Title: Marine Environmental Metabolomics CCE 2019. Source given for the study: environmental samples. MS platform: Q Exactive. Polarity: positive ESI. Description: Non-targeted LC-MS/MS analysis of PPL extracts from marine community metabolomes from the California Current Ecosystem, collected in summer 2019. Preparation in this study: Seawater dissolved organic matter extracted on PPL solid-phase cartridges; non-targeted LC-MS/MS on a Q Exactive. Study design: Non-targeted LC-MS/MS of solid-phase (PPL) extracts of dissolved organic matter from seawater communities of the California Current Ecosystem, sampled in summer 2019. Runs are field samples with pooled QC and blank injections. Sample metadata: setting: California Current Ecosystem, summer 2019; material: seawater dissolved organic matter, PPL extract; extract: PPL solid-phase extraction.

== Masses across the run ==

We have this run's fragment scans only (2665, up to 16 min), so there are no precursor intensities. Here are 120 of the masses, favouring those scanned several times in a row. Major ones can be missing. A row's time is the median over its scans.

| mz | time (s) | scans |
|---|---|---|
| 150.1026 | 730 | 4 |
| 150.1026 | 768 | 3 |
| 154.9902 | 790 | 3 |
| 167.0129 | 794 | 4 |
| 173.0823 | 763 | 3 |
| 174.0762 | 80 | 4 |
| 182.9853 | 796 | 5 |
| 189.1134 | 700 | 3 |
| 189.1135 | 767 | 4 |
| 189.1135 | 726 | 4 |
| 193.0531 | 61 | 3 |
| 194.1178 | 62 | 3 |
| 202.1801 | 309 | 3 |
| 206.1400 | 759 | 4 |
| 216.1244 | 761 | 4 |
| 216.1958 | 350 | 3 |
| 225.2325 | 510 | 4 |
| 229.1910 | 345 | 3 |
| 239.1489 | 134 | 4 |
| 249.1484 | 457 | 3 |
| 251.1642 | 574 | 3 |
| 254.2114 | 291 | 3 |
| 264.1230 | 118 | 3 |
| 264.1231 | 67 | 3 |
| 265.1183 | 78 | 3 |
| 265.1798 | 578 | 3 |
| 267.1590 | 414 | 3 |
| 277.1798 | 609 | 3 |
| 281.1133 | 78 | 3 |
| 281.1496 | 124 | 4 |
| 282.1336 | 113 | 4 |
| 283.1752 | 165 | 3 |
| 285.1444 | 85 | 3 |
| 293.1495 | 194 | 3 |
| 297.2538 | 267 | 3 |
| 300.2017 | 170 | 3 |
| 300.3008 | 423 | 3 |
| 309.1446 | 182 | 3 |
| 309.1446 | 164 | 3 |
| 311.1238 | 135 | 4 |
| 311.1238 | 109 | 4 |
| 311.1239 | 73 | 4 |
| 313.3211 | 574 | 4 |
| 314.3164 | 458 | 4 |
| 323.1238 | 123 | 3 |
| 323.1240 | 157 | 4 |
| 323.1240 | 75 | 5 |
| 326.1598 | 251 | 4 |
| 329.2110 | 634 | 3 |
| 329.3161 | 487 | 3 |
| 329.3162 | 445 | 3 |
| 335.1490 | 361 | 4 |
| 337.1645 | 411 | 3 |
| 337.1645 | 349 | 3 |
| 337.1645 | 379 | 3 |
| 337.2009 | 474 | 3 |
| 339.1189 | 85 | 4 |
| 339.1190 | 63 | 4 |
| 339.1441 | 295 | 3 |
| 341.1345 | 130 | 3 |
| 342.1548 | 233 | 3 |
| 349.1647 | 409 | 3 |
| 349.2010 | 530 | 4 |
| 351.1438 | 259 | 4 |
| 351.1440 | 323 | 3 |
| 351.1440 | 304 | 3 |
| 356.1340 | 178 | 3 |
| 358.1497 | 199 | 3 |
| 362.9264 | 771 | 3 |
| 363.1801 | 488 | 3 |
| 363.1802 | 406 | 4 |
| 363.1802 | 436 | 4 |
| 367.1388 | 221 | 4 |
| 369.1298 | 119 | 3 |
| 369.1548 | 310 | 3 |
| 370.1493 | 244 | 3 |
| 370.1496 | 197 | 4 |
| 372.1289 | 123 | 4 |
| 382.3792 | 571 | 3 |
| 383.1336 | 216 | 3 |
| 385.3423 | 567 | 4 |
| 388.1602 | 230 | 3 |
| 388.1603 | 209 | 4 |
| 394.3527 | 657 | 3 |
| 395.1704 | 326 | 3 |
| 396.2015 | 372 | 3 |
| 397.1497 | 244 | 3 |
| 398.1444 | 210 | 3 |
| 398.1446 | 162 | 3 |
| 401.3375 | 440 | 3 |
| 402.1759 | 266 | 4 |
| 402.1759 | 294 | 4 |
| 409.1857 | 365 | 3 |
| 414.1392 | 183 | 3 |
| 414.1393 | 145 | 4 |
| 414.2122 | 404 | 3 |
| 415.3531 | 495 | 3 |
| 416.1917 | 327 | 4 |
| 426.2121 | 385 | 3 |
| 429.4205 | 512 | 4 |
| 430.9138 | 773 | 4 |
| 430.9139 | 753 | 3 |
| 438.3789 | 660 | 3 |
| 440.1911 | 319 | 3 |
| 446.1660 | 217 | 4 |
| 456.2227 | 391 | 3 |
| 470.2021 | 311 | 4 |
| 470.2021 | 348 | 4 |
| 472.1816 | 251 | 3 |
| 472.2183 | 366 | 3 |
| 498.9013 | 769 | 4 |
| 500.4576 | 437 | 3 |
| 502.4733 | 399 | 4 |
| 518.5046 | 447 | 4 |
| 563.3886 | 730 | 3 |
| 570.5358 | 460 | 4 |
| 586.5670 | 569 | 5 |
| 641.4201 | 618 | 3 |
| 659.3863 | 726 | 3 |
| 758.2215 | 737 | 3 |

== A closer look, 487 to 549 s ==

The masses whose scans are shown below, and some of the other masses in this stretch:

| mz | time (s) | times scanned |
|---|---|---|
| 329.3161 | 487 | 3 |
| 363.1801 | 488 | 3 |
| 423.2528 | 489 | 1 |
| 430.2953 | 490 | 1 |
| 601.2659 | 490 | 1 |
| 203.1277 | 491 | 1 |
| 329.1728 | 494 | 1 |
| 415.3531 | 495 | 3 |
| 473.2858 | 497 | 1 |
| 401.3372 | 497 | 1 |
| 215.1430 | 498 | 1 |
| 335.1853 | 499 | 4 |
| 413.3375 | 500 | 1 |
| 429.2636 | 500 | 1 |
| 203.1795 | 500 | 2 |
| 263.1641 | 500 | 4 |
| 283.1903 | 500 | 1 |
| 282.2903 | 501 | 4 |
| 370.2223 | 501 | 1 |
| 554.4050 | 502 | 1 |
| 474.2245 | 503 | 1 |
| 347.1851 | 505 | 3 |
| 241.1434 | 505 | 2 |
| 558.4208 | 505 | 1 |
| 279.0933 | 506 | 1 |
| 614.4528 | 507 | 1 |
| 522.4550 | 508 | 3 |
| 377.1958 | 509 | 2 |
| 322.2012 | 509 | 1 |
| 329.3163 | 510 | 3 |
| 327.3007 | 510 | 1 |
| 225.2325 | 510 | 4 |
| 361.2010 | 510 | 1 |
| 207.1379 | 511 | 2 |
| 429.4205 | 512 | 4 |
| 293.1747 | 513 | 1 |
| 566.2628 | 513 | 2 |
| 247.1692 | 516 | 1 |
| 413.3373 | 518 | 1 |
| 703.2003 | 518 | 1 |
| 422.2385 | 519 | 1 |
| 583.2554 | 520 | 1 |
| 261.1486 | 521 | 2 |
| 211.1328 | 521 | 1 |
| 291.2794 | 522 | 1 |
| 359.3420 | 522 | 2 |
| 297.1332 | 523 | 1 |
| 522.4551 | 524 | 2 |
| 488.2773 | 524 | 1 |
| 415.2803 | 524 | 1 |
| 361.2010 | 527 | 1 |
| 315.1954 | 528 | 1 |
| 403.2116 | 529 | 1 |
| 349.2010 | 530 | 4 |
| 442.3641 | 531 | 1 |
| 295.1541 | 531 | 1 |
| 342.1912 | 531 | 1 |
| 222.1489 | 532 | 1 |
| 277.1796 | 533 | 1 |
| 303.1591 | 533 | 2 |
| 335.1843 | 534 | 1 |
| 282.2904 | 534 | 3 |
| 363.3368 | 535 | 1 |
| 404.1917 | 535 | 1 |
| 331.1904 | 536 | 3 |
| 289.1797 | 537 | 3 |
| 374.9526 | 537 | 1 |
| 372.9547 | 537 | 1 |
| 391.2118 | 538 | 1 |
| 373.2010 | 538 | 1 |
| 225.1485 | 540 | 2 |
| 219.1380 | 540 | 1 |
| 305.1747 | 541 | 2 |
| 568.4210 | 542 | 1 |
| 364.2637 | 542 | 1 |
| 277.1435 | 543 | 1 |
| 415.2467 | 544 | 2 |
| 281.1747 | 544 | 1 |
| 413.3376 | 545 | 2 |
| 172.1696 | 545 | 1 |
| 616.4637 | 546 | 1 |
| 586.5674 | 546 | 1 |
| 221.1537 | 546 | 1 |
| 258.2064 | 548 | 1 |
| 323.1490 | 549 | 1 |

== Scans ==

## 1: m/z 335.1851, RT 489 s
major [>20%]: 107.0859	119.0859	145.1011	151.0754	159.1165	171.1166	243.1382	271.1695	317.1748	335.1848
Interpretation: The ion is C19H27O5+.
Fragment ions: 107.0859 C8H11+; 119.0859 C9H11+; 151.0754 C9H11O2+; 159.1165 C12H15+; 171.1166 C13H15+; 243.1382 C16H19O2+ (C3H8O3 lost); 271.1695 C18H23O2+ (CH2O2 + H2O lost); 317.1748 C19H25O4+ (H2O lost); 335.1848 precursor

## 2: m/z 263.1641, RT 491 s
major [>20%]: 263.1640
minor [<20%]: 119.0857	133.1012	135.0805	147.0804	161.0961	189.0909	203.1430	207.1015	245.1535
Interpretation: The ion is C16H23O3+.
Fragment ions: 119.0857 C9H11+; 133.1012 C10H13+; 135.0805 C9H11O+; 147.0804 C10H11O+; 161.0961 C11H13O+; 189.0909 C12H13O2+ (C4H10O lost); 203.1430 C14H19O+ (C2H4O2 lost); 207.1015 C12H15O3+ (C4H8 lost); 245.1535 C16H21O2+ (H2O lost); 263.1640 precursor

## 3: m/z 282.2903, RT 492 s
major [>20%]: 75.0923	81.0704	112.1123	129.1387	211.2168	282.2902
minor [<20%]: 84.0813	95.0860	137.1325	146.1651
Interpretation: Likely formula C17H35N3 ([M+H]+, ion C17H36N3+).
Fragment ions: 75.0923 C3H11N2+; 81.0704 C6H9+; 84.0813 C5H10N+; 95.0860 C7H11+; 112.1123 C7H14N+; 129.1387 C7H17N2+; 137.1325 C10H17+; 146.1651 C7H20N3+; 211.2168 C13H27N2+ (C4H9N lost); 282.2902 precursor
Chance of each structure for C17H35N3 [M+H]+: 0.08 CC(C)=CCCC(C)=CCNCCCNCCCCN (in silico); 0.06 CC(C)=CCCC(C)=CCNCCCCNCCCN (in silico); 0.86 not listed

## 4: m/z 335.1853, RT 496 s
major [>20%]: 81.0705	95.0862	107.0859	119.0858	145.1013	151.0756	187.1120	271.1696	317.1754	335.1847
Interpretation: The ion is C19H27O5+.
Fragment ions: 81.0705 C6H9+; 95.0862 C7H11+; 107.0859 C8H11+; 119.0858 C9H11+; 151.0756 C9H11O2+; 187.1120 C13H15O+; 271.1696 C18H23O2+ (CH2O2 + H2O lost); 317.1754 C19H25O4+ (H2O lost); 335.1847 precursor

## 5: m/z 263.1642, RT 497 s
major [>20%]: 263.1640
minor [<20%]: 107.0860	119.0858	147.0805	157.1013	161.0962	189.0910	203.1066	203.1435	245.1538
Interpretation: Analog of Damsin (C=C1C(=O)OC2C1CCC(C)C1CCC(=O)C12C); mass difference +14.0157, +CH2. 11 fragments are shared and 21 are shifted. That gives C16H22O3 ([M+H]+). The link is tentative.
Fragment ions: 107.0860 C8H11+; 119.0858 C9H11+; 147.0805 C10H11O+; 157.1013 C12H13+; 161.0962 C11H13O+; 189.0910 C12H13O2+ (C4H10O lost); 203.1066 C13H15O2+ (C3H8O lost); 203.1435 C14H19O+ (C2H4O2 lost); 245.1538 C16H21O2+ (H2O lost); 263.1640 precursor

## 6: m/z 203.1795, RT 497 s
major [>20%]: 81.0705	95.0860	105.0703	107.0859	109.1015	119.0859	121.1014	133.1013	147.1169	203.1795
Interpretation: The ion is C15H23+.
Fragment ions: 81.0705 C6H9+; 95.0860 C7H11+; 105.0703 C8H9+ (C7H14 lost); 107.0859 C8H11+ (C7H12 lost); 109.1015 C8H13+ (C7H10 lost); 119.0859 C9H11+ (C6H12 lost); 121.1014 C9H13+ (C6H10 lost); 133.1013 C10H13+ (C5H10 lost); 147.1169 C11H15+ (C4H8 lost); 203.1795 precursor

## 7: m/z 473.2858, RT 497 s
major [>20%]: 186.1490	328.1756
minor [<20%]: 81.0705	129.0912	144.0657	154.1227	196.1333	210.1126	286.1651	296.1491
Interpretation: Tentative formulas, best first: C23H41N2O8+ 0.65. Assuming C23H41N2O8+: assigned product ions: 328.1756 C16H26NO6+, 286.1651 C14H24NO5+, 210.1126 C11H16NO3+, 196.1333 C11H18NO2+, 186.1490 C10H20NO2+, 154.1227 C9H16NO+, 144.0657 C6H10NO3+, 129.0912 C7H13O2+, 81.0705 C6H9+.

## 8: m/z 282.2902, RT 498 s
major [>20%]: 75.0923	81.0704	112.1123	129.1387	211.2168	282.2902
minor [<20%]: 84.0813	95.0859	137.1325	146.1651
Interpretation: Likely formula C17H35N3 ([M+H]+, ion C17H36N3+).
Fragment ions: 75.0923 C3H11N2+; 81.0704 C6H9+; 84.0813 C5H10N+; 95.0859 C7H11+; 112.1123 C7H14N+; 129.1387 C7H17N2+; 137.1325 C10H17+; 146.1651 C7H20N3+; 211.2168 C13H27N2+ (C4H9N lost); 282.2902 precursor
Chance of each structure for C17H35N3 [M+H]+: 0.08 CC(C)=CCCC(C)=CCNCCCNCCCCN (in silico); 0.06 CC(C)=CCCC(C)=CCNCCCCNCCCN (in silico); 0.86 not listed

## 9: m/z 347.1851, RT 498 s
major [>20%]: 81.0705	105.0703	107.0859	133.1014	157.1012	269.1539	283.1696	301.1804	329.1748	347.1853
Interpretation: The ion is C20H27O5+.
Fragment ions: 81.0705 C6H9+; 105.0703 C8H9+; 107.0859 C8H11+; 133.1014 C10H13+; 157.1012 C12H13+; 269.1539 C18H21O2+ (C2H6O3 lost); 283.1696 C19H23O2+ (CH2O2 + H2O lost); 301.1804 C19H25O3+ (CH2O2 lost); 329.1748 C20H25O4+ (H2O lost); 347.1853 precursor

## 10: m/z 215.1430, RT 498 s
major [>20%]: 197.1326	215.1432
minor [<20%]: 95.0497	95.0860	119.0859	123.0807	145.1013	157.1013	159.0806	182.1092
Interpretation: The ion is C15H19O+. Class: Prenol lipids.
Fragment ions: 95.0497 C6H7O+; 95.0860 C7H11+; 119.0859 C9H11+ (C6H8O lost); 123.0807 C8H11O+ (C7H8 lost); 157.1013 C12H13+ (C3H6O lost); 159.0806 C11H11O+ (C4H8 lost); 182.1092 C14H14+•; 197.1326 C15H17+ (H2O lost); 215.1432 precursor

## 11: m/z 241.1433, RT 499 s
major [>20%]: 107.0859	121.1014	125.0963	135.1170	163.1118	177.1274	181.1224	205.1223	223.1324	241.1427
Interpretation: Likely formula C13H20O4 ([M+H]+, ion C13H21O4+).
Fragment ions: 107.0859 C8H11+; 121.1014 C9H13+; 125.0963 C8H13O+; 135.1170 C10H15+; 163.1118 C11H15O+ (C2H6O3 lost); 177.1274 C12H17O+ (CH2O2 + H2O lost); 181.1224 C11H17O2+ (C2H4O2 lost); 205.1223 C13H17O2+ (2 H2O lost); 241.1427 precursor

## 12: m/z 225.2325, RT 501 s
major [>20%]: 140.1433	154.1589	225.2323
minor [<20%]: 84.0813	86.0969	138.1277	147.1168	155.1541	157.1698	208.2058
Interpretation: Likely formula C14H28N2 ([M+H]+, ion C14H29N2+).
Fragment ions: 84.0813 C5H10N+; 86.0969 C5H12N+; 138.1277 C9H16N+ (C5H13N lost); 140.1433 C9H18N+ (C5H11N lost); 154.1589 C10H20N+ (C4H9N lost); 157.1698 C9H21N2+ (C5H8 lost); 208.2058 C14H26N+ (NH3 lost); 225.2323 precursor

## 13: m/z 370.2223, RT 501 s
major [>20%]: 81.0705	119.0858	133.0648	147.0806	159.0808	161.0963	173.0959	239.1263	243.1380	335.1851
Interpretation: Likely formula C19H28O6 ([M+NH4]+, ion C19H32NO6+).
Fragment ions: 81.0705 C6H9+; 119.0858 C9H11+; 133.0648 C9H9O+; 147.0806 C10H11O+; 159.0808 C11H11O+; 161.0963 C11H13O+; 173.0959 C12H13O+; 243.1380 C16H19O2+

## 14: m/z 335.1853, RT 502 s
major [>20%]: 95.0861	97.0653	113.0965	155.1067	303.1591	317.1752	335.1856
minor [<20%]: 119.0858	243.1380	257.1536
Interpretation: The ion is C19H27O5+.
Fragment ions: 95.0861 C7H11+; 97.0653 C6H9O+; 113.0965 C7H13O+; 119.0858 C9H11+; 155.1067 C9H15O2+; 243.1380 C16H19O2+ (C3H8O3 lost); 257.1536 C17H21O2+ (C2H6O3 lost); 303.1591 C18H23O4+ (CH4O lost); 317.1752 C19H25O4+ (H2O lost); 335.1856 precursor

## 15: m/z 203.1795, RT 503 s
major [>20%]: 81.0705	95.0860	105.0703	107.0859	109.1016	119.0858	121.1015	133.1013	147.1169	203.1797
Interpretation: The ion is C15H23+.
Fragment ions: 81.0705 C6H9+; 95.0860 C7H11+; 105.0703 C8H9+ (C7H14 lost); 107.0859 C8H11+ (C7H12 lost); 109.1016 C8H13+ (C7H10 lost); 119.0858 C9H11+ (C6H12 lost); 121.1015 C9H13+ (C6H10 lost); 133.1013 C10H13+ (C5H10 lost); 147.1169 C11H15+ (C4H8 lost); 203.1797 precursor

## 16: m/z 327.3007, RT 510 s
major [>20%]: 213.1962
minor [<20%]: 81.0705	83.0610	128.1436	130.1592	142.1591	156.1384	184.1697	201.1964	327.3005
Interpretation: Likely formula C19H38N2O2 ([M+H]+, ion C19H39N2O2+).
Fragment ions: 83.0610 C4H7N2+; 128.1436 C8H18N+; 130.1592 C8H20N+; 142.1591 C9H20N+; 156.1384 C9H18NO+; 184.1697 C11H22NO+; 213.1962 C12H25N2O+; 327.3005 precursor

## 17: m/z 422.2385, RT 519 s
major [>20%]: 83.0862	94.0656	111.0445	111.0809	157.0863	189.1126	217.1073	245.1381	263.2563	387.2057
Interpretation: The ion is C19H36NO9+.
Fragment ions: 83.0862 C6H11+; 111.0445 C6H7O2+; 111.0809 C7H11O+; 157.0863 C8H13O3+; 189.1126 C9H17O4+; 217.1073 C10H17O5+; 245.1381 C12H21O5+

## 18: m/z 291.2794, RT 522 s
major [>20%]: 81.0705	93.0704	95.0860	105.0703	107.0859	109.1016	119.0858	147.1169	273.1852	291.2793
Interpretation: Ion formula probably C19H35N2+.
Fragment ions: 81.0705 C6H9+; 93.0704 C7H9+; 95.0860 C7H11+; 105.0703 C8H9+; 107.0859 C8H11+; 109.1016 C8H13+; 119.0858 C9H11+; 147.1169 C11H15+; 291.2793 precursor
Chance of each structure for C19H34N2 [M+H]+: 0.10 CC12CCCC1C1CCC3CC(N)C(N)CC3(C)C1CC2; 0.04 CC12CCCC1C1CCC3C(N)C(N)CCC3(C)C1CC2; 0.04 CC12CCCCC1CCC1C2CCC2(C)C1CCC2(N)N; 0.82 not listed

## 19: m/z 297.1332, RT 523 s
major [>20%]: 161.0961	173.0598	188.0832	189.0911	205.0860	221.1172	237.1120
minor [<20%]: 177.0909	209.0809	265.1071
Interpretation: Likely formula C15H20O6 ([M+H]+, ion C15H21O6+).
Fragment ions: 161.0961 C11H13O+; 177.0909 C11H13O2+; 188.0832 C12H12O2+•; 189.0911 C12H13O2+; 205.0860 C12H13O3+ (C3H8O3 lost); 209.0809 C11H13O4+ (C4H8O2 lost); 221.1172 C13H17O3+ (C2H4O3 lost); 237.1120 C13H17O4+ (C2H4O2 lost); 265.1071 C14H17O5+ (CH4O lost)

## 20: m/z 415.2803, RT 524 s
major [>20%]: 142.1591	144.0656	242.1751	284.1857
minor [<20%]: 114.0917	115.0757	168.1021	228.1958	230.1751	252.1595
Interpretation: Likely formula C21H38N2O6 ([M+H]+, ion C21H39N2O6+).
Fragment ions: 114.0917 C6H12NO+; 115.0757 C6H11O2+; 142.1591 C9H20N+; 144.0656 C6H10NO3+; 168.1021 C9H14NO2+; 228.1958 C13H26NO2+; 230.1751 C12H24NO3+; 242.1751 C13H24NO3+; 252.1595 C14H22NO3+; 284.1857 C15H26NO4+

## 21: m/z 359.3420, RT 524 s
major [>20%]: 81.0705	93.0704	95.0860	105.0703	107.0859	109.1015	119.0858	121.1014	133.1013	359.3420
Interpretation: Likely formula C24H42N2 ([M+H]+, ion C24H43N2+).
Fragment ions: 81.0705 C6H9+; 93.0704 C7H9+; 95.0860 C7H11+; 105.0703 C8H9+; 107.0859 C8H11+; 109.1015 C8H13+; 119.0858 C9H11+; 121.1014 C9H13+; 133.1013 C10H13+; 359.3420 precursor

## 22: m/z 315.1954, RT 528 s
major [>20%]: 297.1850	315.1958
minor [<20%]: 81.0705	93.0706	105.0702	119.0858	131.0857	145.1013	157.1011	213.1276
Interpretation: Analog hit: 7-hydroxy-1,4a-dimethyl-9-oxo-7-propan-2-yl-2,3,4,4b,5,6,10,10a-octahydrophenanthrene-1-carboxylic acid | CC(C)C1(O)C=C2C(=O)CC3C(C)(C(=O)O)CCCC3(C)C2CC1 | [M+H-H2O]+ | delta -2.0157 | -H2. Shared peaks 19, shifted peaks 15. Ion formula C20H27O3+. The link is tentative.
Fragment ions: 81.0705 C6H9+; 93.0706 C7H9+; 105.0702 C8H9+; 119.0858 C9H11+; 131.0857 C10H11+; 157.1011 C12H13+; 213.1276 C15H17O+; 297.1850 C20H25O2+ (H2O lost); 315.1958 precursor

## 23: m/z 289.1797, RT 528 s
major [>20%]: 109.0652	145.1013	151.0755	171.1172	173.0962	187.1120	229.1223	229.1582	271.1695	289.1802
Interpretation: The ion is C18H25O3+.
Fragment ions: 109.0652 C7H9O+; 151.0755 C9H11O2+; 171.1172 C13H15+; 173.0962 C12H13O+; 187.1120 C13H15O+; 229.1223 C15H17O2+ (C3H8O lost); 271.1695 C18H23O2+ (H2O lost); 289.1802 precursor

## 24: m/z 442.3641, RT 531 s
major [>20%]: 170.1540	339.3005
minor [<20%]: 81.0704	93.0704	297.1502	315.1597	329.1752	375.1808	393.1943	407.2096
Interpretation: Ion formula probably C24H48N3O4+.

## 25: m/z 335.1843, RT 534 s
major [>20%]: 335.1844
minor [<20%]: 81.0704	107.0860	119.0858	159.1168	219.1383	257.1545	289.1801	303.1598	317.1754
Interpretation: The ion is C19H27O5+.
Fragment ions: 81.0704 C6H9+; 107.0860 C8H11+; 119.0858 C9H11+; 159.1168 C12H15+; 219.1383 C14H19O2+; 257.1545 C17H21O2+ (C2H6O3 lost); 289.1801 C18H25O3+ (CH2O2 lost); 303.1598 C18H23O4+ (CH4O lost); 317.1754 C19H25O4+ (H2O lost); 335.1844 precursor

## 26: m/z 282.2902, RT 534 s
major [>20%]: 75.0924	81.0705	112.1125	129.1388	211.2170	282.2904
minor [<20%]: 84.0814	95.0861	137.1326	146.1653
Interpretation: Likely formula C17H35N3 ([M+H]+, ion C17H36N3+).
Fragment ions: 75.0924 C3H11N2+; 81.0705 C6H9+; 84.0814 C5H10N+; 95.0861 C7H11+; 112.1125 C7H14N+; 129.1388 C7H17N2+; 137.1326 C10H17+; 146.1653 C7H20N3+; 211.2170 C13H27N2+ (C4H9N lost); 282.2904 precursor
Chance of each structure for C17H35N3 [M+H]+: 0.08 CC(C)=CCCC(C)=CCNCCCNCCCCN (in silico); 0.06 CC(C)=CCCC(C)=CCNCCCCNCCCN (in silico); 0.86 not listed

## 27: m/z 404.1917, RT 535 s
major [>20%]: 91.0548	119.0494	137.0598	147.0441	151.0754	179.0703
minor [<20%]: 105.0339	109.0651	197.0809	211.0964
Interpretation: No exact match. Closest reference: a known compound, COc1c(CCC(=O)O)cccc1OC1OC(CO)C(O)C(O)C1O ([M+NH4]+ 376.1602), shifted by +28.0313 (+C2H4). (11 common, 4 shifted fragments) Formula C18H26O9, [M+NH4]+. Treat the relationship as a lead only.
Fragment ions: 91.0548 C7H7+; 109.0651 C7H9O+; 119.0494 C8H7O+; 137.0598 C8H9O2+; 151.0754 C9H11O2+; 179.0703 C10H11O3+; 197.0809 C10H13O4+

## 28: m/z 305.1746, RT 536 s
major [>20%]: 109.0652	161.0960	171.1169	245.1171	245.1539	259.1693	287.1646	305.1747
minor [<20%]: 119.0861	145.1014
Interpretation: The ion is C18H25O4+.
Fragment ions: 109.0652 C7H9O+; 119.0861 C9H11+; 161.0960 C11H13O+; 171.1169 C13H15+; 245.1171 C15H17O3+ (C3H8O lost); 245.1539 C16H21O2+ (C2H4O2 lost); 259.1693 C17H23O2+ (CH2O2 lost); 287.1646 C18H23O3+ (H2O lost); 305.1747 precursor

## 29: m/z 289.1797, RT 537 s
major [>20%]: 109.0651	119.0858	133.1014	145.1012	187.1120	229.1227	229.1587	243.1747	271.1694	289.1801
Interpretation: The ion is C18H25O3+.
Fragment ions: 109.0651 C7H9O+; 119.0858 C9H11+; 133.1014 C10H13+; 187.1120 C13H15O+; 229.1227 C15H17O2+ (C3H8O lost); 229.1587 C16H21O+ (C2H4O2 lost); 243.1747 C17H23O+ (CH2O2 lost); 271.1694 C18H23O2+ (H2O lost); 289.1801 precursor

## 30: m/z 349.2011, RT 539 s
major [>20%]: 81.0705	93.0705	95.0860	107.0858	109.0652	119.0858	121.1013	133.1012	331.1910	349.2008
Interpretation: Likely formula C20H28O5 ([M+H]+, ion C20H29O5+).
Fragment ions: 81.0705 C6H9+; 93.0705 C7H9+; 95.0860 C7H11+; 107.0858 C8H11+; 109.0652 C7H9O+; 119.0858 C9H11+; 121.1013 C9H13+; 133.1012 C10H13+; 331.1910 C20H27O4+ (H2O lost); 349.2008 precursor

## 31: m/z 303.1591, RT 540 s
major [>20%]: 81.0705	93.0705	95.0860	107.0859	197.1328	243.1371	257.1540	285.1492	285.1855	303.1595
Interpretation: The ion is C18H23O4+.
Fragment ions: 81.0705 C6H9+; 93.0705 C7H9+; 95.0860 C7H11+; 107.0859 C8H11+; 197.1328 C15H17+; 257.1540 C17H21O2+ (CH2O2 lost); 285.1492 C18H21O3+ (H2O lost); 303.1595 precursor

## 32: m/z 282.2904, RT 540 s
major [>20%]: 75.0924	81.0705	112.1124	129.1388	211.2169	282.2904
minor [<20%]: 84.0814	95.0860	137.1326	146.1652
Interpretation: Likely formula C17H35N3 ([M+H]+, ion C17H36N3+).
Fragment ions: 75.0924 C3H11N2+; 81.0705 C6H9+; 84.0814 C5H10N+; 95.0860 C7H11+; 112.1124 C7H14N+; 129.1388 C7H17N2+; 137.1326 C10H17+; 146.1652 C7H20N3+; 211.2169 C13H27N2+ (C4H9N lost); 282.2904 precursor
Chance of each structure for C17H35N3 [M+H]+: 0.08 CC(C)=CCCC(C)=CCNCCCNCCCCN (in silico); 0.06 CC(C)=CCCC(C)=CCNCCCCNCCCN (in silico); 0.86 not listed

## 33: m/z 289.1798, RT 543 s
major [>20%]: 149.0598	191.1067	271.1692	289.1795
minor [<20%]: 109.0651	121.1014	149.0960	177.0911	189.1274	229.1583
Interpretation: The ion is C18H25O3+.
Fragment ions: 109.0651 C7H9O+; 121.1014 C9H13+; 149.0598 C9H9O2+; 149.0960 C10H13O+; 177.0911 C11H13O2+; 189.1274 C13H17O+; 191.1067 C12H15O2+ (C6H10O lost); 271.1692 C18H23O2+ (H2O lost); 289.1795 precursor

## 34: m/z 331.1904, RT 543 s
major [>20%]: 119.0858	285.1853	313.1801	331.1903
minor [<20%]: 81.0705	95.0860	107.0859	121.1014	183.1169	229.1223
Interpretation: The ion is C20H27O4+.
Fragment ions: 81.0705 C6H9+; 95.0860 C7H11+; 107.0859 C8H11+; 119.0858 C9H11+; 121.1014 C9H13+; 183.1169 C14H15+; 229.1223 C15H17O2+; 285.1853 C19H25O2+ (CH2O2 lost); 313.1801 C20H25O3+ (H2O lost); 331.1903 precursor

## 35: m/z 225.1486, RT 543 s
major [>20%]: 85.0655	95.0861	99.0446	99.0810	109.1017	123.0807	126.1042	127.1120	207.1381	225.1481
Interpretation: The ion is C13H21O3+.
Fragment ions: 85.0655 C5H9O+; 95.0861 C7H11+; 99.0446 C5H7O2+; 99.0810 C6H11O+; 109.1017 C8H13+; 123.0807 C8H11O+; 127.1120 C8H15O+ (C5H6O2 lost); 207.1381 C13H19O2+ (H2O lost); 225.1481 precursor

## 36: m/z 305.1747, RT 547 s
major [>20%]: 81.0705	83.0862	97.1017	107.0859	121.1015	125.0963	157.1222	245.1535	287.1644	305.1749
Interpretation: The ion is C18H25O4+.
Fragment ions: 81.0705 C6H9+; 83.0862 C6H11+; 97.1017 C7H13+; 107.0859 C8H11+; 121.1015 C9H13+; 125.0963 C8H13O+; 157.1222 C9H17O2+; 245.1535 C16H21O2+ (C2H4O2 lost); 287.1644 C18H23O3+ (H2O lost); 305.1749 precursor

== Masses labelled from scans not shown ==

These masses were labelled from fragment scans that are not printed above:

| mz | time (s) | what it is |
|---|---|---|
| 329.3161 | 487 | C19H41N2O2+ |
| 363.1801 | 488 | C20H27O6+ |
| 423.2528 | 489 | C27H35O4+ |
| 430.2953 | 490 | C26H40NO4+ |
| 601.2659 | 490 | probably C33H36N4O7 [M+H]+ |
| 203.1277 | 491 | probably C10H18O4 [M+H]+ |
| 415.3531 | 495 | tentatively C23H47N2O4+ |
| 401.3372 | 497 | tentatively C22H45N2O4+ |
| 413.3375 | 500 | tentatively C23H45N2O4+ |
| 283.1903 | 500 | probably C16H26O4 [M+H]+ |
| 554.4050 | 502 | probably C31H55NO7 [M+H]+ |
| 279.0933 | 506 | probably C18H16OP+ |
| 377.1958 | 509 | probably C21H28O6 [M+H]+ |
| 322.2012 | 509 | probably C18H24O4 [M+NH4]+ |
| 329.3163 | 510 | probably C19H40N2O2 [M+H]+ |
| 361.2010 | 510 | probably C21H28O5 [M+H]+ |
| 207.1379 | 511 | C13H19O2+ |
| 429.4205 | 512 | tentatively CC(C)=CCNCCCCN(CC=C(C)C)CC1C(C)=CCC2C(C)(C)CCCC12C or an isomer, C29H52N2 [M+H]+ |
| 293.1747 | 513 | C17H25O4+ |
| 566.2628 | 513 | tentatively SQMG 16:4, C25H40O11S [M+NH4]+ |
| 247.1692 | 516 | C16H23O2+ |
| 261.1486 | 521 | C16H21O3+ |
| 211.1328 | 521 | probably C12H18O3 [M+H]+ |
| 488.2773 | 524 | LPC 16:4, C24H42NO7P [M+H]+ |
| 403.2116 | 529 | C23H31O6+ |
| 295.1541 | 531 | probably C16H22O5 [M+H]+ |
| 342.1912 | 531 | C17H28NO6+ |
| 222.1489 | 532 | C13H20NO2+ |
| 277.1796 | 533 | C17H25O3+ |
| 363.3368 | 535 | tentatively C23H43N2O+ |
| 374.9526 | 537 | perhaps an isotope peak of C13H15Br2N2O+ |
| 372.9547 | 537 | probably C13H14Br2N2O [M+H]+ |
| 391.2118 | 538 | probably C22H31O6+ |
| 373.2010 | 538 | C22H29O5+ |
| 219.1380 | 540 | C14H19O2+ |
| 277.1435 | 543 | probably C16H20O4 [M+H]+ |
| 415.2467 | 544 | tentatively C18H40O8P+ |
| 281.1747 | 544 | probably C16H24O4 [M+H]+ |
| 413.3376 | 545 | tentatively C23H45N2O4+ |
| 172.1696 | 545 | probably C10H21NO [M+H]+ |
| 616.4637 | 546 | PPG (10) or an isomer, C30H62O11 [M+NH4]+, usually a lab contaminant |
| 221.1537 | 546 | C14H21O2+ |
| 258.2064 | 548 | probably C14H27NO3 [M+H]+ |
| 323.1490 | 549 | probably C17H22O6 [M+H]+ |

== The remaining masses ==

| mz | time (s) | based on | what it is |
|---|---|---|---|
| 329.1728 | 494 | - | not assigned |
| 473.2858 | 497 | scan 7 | not assigned |
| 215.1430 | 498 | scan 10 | C15H19O+ |
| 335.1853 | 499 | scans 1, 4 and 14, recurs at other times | C19H27O5+ (perhaps background, or a peak's tail) |
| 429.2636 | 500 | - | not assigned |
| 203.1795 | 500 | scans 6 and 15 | C15H23+ |
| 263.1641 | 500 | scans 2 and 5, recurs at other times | probably C16H22O3 [M+H]+ (perhaps background, or a peak's tail) |
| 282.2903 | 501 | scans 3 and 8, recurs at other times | probably C17H35N3 [M+H]+ (perhaps background, or a peak's tail) |
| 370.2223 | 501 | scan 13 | probably C19H28O6 [M+NH4]+ |
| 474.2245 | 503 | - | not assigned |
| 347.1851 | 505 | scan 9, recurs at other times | C20H27O5+ (perhaps background, or a peak's tail) |
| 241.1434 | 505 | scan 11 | probably C13H20O4 [M+H]+ |
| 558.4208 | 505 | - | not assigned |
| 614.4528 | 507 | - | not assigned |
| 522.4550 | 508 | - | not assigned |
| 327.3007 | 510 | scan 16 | probably C19H38N2O2 [M+H]+ |
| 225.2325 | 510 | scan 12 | probably C14H28N2 [M+H]+ |
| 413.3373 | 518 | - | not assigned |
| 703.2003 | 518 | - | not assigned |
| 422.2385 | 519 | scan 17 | C19H36NO9+ |
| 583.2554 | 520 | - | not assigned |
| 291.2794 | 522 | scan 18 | tentatively C19H35N2+ |
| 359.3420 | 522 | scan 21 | probably C24H42N2 [M+H]+ |
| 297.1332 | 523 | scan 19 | probably C15H20O6 [M+H]+ |
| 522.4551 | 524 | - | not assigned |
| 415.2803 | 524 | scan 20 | probably C21H38N2O6 [M+H]+ |
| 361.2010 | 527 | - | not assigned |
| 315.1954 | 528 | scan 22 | C20H27O3+ |
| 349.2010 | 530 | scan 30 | probably C20H28O5 [M+H]+ |
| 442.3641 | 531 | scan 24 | tentatively C24H48N3O4+ |
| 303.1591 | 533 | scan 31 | C18H23O4+ |
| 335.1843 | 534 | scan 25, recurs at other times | C19H27O5+ (perhaps background, or a peak's tail) |
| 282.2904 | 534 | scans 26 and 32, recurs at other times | probably C17H35N3 [M+H]+ (perhaps background, or a peak's tail) |
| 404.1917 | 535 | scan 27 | probably C18H26O9 [M+NH4]+ |
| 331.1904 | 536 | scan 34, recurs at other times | C20H27O4+ (perhaps background, or a peak's tail) |
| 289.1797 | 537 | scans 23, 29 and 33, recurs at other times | C18H25O3+ (perhaps background, or a peak's tail) |
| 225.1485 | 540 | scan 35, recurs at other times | C13H21O3+ (perhaps background, or a peak's tail) |
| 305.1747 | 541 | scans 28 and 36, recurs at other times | C18H25O4+ (perhaps background, or a peak's tail) |
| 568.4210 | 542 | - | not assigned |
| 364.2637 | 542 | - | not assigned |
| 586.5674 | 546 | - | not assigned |